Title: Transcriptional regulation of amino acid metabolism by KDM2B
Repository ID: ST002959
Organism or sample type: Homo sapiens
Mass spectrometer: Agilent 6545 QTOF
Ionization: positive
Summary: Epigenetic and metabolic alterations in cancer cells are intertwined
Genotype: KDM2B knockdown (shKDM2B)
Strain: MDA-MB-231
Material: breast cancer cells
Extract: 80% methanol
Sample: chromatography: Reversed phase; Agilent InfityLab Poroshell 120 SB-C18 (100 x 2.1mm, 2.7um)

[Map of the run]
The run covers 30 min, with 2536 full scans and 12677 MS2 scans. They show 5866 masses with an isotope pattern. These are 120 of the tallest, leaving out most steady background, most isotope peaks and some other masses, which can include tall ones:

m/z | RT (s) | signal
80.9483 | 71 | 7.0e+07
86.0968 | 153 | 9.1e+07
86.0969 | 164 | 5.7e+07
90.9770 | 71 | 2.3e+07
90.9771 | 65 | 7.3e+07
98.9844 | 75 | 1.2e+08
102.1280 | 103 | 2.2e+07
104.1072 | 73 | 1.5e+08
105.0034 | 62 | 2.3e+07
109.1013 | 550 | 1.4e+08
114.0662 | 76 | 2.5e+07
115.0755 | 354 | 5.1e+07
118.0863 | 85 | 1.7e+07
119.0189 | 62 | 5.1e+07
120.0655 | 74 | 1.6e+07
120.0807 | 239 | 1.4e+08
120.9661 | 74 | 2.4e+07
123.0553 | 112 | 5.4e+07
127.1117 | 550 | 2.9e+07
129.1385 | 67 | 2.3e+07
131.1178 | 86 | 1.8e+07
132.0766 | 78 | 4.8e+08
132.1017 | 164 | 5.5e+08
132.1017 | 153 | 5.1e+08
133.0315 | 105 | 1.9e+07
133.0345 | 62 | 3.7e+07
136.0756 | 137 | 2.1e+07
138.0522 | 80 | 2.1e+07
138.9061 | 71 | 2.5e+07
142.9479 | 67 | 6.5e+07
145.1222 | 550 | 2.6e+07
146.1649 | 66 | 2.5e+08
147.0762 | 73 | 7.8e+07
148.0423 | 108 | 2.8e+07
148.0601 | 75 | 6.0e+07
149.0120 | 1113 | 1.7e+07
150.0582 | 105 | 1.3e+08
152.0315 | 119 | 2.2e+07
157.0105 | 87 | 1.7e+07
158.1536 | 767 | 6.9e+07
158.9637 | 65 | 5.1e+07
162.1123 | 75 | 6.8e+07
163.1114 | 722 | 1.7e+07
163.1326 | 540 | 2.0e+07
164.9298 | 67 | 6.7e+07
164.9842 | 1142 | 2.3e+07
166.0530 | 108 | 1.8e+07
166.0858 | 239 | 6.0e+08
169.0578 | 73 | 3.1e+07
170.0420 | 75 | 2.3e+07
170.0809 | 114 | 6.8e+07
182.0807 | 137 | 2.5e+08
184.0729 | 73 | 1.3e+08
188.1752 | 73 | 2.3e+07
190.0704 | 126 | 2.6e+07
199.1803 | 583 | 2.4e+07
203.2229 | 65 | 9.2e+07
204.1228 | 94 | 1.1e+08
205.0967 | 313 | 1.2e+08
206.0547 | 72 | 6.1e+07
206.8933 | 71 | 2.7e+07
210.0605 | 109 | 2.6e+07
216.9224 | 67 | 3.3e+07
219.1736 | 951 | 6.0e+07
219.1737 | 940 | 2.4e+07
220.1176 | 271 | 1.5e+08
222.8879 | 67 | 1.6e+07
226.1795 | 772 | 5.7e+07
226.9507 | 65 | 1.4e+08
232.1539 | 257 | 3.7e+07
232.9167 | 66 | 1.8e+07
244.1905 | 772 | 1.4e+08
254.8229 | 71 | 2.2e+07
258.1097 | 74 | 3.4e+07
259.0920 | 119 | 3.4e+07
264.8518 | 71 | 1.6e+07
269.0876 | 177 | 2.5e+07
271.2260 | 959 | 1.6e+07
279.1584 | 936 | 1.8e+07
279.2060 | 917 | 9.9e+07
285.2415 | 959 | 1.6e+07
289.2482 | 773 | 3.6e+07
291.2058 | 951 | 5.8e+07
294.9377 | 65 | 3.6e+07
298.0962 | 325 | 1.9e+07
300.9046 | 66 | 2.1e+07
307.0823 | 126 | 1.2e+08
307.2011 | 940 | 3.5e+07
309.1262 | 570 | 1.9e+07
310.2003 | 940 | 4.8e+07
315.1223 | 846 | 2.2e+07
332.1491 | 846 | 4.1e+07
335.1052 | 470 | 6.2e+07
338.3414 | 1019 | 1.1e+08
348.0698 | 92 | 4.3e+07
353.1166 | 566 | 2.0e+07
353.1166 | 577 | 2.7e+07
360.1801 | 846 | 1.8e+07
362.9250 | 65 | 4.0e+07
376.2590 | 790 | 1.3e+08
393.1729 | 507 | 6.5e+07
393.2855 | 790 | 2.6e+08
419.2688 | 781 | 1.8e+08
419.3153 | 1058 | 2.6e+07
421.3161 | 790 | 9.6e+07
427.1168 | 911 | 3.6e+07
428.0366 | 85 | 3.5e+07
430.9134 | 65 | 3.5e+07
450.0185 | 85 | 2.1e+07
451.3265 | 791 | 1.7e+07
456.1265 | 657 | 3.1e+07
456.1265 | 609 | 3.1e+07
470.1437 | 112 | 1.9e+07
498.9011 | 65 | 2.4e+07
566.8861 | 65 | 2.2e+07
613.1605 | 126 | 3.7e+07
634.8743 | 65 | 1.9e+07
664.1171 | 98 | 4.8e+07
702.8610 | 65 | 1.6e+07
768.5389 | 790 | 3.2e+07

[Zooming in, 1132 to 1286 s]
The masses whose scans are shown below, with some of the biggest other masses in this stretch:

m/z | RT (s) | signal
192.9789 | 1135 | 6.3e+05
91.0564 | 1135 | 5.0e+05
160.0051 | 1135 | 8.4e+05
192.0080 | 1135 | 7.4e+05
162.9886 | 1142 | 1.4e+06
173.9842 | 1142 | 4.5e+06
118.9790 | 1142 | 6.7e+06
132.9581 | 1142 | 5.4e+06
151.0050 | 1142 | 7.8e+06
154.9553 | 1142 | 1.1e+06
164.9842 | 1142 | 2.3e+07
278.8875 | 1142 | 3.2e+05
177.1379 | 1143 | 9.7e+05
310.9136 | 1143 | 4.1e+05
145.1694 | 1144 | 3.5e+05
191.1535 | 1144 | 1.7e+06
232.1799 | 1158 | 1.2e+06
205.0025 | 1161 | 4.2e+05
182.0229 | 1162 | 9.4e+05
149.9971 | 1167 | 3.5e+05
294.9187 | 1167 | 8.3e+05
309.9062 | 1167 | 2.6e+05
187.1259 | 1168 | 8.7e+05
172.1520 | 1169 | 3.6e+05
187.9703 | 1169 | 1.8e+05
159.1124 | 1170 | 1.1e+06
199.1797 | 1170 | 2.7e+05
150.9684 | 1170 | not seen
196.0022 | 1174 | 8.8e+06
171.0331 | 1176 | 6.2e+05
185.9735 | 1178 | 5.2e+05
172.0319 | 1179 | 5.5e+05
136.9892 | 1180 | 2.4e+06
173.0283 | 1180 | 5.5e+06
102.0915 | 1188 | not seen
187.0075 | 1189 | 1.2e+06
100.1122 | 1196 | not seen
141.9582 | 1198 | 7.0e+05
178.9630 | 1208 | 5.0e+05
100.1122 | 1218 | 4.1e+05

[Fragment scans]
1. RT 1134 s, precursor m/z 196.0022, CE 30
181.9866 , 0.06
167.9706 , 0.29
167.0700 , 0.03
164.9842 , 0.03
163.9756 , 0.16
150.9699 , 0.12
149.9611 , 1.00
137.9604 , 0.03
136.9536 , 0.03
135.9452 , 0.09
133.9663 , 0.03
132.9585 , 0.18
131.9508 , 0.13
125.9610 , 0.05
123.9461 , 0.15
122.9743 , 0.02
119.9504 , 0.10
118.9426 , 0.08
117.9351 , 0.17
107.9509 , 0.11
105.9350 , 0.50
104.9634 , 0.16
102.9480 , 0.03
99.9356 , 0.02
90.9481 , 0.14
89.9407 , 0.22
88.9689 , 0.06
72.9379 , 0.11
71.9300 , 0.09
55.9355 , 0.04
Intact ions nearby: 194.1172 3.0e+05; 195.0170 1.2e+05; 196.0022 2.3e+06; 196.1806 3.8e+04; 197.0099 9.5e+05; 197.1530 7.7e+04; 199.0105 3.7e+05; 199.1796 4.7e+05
Likely inorganic or metal-containing ion. Confidence 0.80.

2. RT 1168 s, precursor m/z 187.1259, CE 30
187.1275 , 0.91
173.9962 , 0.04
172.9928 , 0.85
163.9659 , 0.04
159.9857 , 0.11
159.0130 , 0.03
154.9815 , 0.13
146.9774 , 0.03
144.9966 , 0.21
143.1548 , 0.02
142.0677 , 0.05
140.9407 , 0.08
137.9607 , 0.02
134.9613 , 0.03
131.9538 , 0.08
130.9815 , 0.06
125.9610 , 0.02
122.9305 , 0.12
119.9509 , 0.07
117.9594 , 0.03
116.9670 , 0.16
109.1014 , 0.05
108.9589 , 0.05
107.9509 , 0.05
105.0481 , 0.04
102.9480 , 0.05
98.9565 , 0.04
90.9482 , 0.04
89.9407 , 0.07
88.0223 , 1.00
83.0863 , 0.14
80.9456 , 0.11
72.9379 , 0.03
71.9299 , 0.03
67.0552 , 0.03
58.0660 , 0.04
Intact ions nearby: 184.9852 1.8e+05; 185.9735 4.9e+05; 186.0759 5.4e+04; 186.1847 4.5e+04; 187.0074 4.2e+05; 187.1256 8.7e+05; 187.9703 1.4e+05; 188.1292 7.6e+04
Likely formula C9H18N2S ([M+H]+, ion C9H19N2S+).

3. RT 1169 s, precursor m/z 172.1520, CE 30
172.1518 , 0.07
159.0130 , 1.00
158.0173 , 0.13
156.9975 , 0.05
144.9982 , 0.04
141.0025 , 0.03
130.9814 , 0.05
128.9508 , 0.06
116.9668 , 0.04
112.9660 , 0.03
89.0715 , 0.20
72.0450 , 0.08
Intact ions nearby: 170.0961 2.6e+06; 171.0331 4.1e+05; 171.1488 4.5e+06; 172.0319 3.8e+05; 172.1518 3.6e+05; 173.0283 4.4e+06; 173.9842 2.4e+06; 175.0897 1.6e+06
Ion formula probably C9H19N2O+. What was isolated is the M+1 isotope of that ion. The spectrum may be mixed.

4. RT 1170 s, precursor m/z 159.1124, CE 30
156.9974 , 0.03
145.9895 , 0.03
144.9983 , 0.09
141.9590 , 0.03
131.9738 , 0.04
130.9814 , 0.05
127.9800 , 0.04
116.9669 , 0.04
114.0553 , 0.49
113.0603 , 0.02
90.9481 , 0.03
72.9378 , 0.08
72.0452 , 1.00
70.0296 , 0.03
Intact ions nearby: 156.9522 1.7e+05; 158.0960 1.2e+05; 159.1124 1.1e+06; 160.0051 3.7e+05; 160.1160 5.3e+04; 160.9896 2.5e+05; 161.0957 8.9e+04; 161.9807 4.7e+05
[M+H]+ of C7H14N2O2; a weak lead is N,N-dimethylmorpholine-4-carboxamide, CN(C)C(=O)N1CCOCC1 or something close to it. Confidence 0.51.
Annotated peaks: 72.0452 C3H6NO+ loss of C4H9NO; 114.0553 C5H8NO2+ loss of C2H7N
Possible structures for C7H14N2O2 [M+H]+ (probability): N,N-dimethylmorpholine-4-carboxamide, CN(C)C(=O)N1CCOCC1 (0.48); none of these (0.52)

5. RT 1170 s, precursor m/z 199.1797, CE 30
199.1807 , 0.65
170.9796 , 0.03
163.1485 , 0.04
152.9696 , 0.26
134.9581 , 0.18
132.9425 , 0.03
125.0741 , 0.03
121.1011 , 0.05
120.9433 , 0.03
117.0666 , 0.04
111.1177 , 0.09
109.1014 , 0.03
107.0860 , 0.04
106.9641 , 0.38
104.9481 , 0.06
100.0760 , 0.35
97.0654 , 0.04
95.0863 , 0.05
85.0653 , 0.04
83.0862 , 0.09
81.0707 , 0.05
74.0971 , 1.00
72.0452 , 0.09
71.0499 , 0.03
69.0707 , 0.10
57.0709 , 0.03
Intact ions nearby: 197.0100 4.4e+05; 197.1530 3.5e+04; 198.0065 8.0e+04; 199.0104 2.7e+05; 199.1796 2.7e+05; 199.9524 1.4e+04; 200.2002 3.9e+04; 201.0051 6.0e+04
Ion formula probably C11H23N2O+. Confidence 0.59. Likely class: Organic carbonic acids and derivatives. The spectrum may be mixed.
Annotated peaks: 69.0707 C5H9+ loss of C6H14N2O; 72.0452 C3H6NO+ loss of C8H17N; 74.0971 C4H12N+ loss of C7H11NO; 81.0707 C6H9+ loss of C5H14N2O; 83.0862 C6H11+ loss of C5H12N2O; 85.0653 C5H9O+ loss of C6H14N2; 95.0863 C7H11+ loss of C4H12N2O; 97.0654 C6H9O+ loss of C5H14N2; 100.0760 C5H10NO+ loss of C6H13N; 111.1177 C8H15+ loss of C3H8N2O; 121.1011 C9H13+; 199.1807 C11H23N2O+ precursor

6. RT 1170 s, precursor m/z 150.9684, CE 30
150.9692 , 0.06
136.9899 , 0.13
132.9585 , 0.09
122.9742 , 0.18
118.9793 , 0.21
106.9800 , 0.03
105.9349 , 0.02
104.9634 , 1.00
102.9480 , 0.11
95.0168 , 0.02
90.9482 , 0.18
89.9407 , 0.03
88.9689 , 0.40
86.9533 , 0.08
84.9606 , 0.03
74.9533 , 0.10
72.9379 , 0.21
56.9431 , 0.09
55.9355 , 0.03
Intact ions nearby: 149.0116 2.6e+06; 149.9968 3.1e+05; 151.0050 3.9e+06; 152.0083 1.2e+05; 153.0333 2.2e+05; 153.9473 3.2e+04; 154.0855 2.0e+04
Likely inorganic or metal-containing ion. Confidence 0.80.

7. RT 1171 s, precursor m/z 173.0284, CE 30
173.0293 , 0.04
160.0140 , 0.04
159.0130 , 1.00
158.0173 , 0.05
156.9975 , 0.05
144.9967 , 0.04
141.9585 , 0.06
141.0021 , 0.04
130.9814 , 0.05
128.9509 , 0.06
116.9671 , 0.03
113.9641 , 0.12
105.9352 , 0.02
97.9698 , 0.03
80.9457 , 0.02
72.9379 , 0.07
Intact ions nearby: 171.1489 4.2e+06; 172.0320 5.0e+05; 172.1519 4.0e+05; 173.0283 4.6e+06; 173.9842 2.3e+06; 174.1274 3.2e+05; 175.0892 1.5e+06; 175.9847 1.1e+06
Likely inorganic or metal-containing ion. Confidence 0.80.

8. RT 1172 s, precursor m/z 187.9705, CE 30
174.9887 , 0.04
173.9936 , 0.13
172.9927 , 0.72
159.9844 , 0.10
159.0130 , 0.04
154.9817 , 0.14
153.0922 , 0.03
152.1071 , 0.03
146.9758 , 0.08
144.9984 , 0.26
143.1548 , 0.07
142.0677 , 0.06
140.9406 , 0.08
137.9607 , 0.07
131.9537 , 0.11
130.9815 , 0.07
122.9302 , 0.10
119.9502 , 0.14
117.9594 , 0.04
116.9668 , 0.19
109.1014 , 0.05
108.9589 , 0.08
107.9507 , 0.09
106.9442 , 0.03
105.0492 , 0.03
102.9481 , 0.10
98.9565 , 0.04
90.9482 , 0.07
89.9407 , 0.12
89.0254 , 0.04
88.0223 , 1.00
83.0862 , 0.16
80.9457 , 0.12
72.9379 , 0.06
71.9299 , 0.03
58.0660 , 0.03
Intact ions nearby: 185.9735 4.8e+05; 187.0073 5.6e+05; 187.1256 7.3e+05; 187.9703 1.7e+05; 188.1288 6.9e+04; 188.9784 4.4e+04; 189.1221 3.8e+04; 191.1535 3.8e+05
No formula scored well. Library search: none.

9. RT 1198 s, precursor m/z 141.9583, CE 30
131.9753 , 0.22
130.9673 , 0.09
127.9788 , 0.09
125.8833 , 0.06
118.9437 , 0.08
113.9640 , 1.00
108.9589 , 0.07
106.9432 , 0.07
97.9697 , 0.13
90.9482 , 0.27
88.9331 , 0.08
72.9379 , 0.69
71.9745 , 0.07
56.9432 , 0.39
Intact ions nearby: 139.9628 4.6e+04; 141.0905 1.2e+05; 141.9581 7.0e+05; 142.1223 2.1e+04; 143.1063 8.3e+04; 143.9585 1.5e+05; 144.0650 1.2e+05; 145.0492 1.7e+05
Likely inorganic or metal-containing ion. Confidence 0.80.

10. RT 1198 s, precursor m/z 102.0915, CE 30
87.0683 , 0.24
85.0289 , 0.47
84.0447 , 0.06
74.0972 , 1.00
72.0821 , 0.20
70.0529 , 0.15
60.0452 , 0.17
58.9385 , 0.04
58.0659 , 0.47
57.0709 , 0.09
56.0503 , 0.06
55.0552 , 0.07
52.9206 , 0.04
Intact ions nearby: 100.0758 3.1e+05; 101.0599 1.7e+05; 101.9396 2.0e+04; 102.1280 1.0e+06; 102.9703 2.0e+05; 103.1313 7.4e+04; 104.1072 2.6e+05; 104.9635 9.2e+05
The ion is C5H12NO+. Confidence 0.93.
Annotated peaks: 55.0552 C4H7+ loss of CH5NO; 56.0503 C3H6N+ loss of C2H6O; 57.0709 C4H9+ loss of CH3NO; 58.0659 C3H8N+ loss of C2H4O; 60.0452 C2H6NO+ loss of C3H6; 74.0972 C4H12N+ loss of CO

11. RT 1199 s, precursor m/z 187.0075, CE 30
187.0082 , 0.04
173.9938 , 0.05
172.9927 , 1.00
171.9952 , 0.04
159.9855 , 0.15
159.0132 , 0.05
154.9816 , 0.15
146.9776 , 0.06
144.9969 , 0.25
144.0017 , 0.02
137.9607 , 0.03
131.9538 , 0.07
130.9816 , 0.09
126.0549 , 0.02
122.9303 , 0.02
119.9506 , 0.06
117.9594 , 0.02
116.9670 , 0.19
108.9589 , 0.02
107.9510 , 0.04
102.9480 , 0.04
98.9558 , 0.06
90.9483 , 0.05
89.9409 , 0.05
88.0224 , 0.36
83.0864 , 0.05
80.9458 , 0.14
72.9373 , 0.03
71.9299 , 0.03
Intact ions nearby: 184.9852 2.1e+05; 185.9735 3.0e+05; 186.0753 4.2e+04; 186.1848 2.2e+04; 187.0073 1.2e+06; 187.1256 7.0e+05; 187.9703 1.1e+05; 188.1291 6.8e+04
Precursor loses CH4O to 154.9816, C2H2O to 144.9969. No formula scored well. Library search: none.

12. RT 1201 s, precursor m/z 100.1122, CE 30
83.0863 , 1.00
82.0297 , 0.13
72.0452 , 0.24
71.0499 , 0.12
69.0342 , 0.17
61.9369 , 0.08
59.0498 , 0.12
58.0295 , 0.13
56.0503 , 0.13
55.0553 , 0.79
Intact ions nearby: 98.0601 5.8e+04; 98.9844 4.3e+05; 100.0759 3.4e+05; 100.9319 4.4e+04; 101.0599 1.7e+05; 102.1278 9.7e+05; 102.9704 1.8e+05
Likely formula C6H13N ([M+H]+, ion C6H14N+). Confidence 0.96.
Annotated peaks: 55.0553 C4H7+ loss of C2H7N; 56.0503 C3H6N+ loss of C3H8; 83.0863 C6H11+ loss of NH3
Possible structures for C6H13N [M+H]+ (probability): Cyclohexylamine, NC1CCCCC1 (0.43); none of these (0.57)

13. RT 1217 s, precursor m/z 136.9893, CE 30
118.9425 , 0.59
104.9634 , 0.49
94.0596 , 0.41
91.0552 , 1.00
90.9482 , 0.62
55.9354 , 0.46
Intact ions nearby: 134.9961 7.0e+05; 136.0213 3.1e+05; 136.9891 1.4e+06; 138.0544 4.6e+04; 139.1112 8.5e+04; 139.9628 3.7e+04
Likely inorganic or metal-containing ion. Confidence 0.80.

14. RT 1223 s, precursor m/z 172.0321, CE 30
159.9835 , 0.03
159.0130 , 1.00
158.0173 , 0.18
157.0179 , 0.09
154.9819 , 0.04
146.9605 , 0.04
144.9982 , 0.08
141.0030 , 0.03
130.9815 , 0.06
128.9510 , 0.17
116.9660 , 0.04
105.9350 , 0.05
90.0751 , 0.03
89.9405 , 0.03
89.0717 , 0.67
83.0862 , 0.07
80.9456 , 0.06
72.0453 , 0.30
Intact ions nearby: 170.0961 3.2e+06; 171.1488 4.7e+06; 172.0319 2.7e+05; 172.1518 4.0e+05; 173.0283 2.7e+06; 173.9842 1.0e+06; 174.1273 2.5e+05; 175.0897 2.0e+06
No formula scored well. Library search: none. The spectrum may be mixed.

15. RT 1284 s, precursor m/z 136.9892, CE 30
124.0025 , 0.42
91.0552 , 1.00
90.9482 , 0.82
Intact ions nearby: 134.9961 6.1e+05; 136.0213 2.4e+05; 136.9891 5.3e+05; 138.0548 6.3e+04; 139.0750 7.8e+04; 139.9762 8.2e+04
Likely inorganic or metal-containing ion. This scan alone may not settle the call. Confidence 0.78.

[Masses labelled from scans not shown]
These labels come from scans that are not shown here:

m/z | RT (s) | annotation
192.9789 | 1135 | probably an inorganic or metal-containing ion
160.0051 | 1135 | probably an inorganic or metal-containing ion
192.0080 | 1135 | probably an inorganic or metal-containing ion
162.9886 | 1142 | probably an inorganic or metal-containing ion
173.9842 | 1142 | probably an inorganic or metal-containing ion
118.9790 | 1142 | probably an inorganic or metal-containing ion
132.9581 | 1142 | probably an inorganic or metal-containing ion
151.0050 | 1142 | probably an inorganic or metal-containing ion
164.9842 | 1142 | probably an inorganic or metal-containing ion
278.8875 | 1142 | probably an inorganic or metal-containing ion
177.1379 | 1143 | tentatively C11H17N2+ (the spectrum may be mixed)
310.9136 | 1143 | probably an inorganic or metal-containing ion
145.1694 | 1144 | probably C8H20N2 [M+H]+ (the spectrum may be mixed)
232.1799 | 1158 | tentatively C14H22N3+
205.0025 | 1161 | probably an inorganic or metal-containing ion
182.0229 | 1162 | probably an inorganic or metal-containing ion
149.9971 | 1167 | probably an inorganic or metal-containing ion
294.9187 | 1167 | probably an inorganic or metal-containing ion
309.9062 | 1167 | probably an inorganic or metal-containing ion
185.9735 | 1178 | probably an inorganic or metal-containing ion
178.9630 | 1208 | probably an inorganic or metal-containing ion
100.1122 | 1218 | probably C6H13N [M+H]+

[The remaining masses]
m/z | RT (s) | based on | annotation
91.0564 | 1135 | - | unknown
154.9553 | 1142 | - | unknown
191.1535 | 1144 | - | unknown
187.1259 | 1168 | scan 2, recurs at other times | probably C9H18N2S [M+H]+ (perhaps background, or a peak's tail)
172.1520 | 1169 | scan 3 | perhaps an isotope peak of C9H19N2O+
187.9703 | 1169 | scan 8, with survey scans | probably an isotope peak of 185.9735
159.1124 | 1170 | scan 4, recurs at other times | tentatively N,N-dimethylmorpholine-4-carboxamide or an isomer, C7H14N2O2 [M+H]+ (perhaps background, or a peak's tail)
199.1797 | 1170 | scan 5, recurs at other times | tentatively C11H23N2O+ (the spectrum may be mixed) (perhaps background, or a peak's tail)
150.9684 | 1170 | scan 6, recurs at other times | probably an inorganic or metal-containing ion (not in the survey scan, so doubtful) (perhaps background, or a peak's tail)
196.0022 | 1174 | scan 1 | probably an inorganic or metal-containing ion
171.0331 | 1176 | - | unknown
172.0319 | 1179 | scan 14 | unknown
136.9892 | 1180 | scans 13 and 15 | probably an inorganic or metal-containing ion
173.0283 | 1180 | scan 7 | probably an inorganic or metal-containing ion
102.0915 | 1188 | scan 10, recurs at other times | C5H12NO+ (not in the survey scan, so doubtful) (perhaps background, or a peak's tail)
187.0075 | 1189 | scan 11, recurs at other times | unknown (perhaps background, or a peak's tail)
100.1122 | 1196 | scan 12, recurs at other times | probably C6H13N [M+H]+ (not in the survey scan, so doubtful) (perhaps background, or a peak's tail)
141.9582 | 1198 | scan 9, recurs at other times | probably an inorganic or metal-containing ion (perhaps background, or a peak's tail)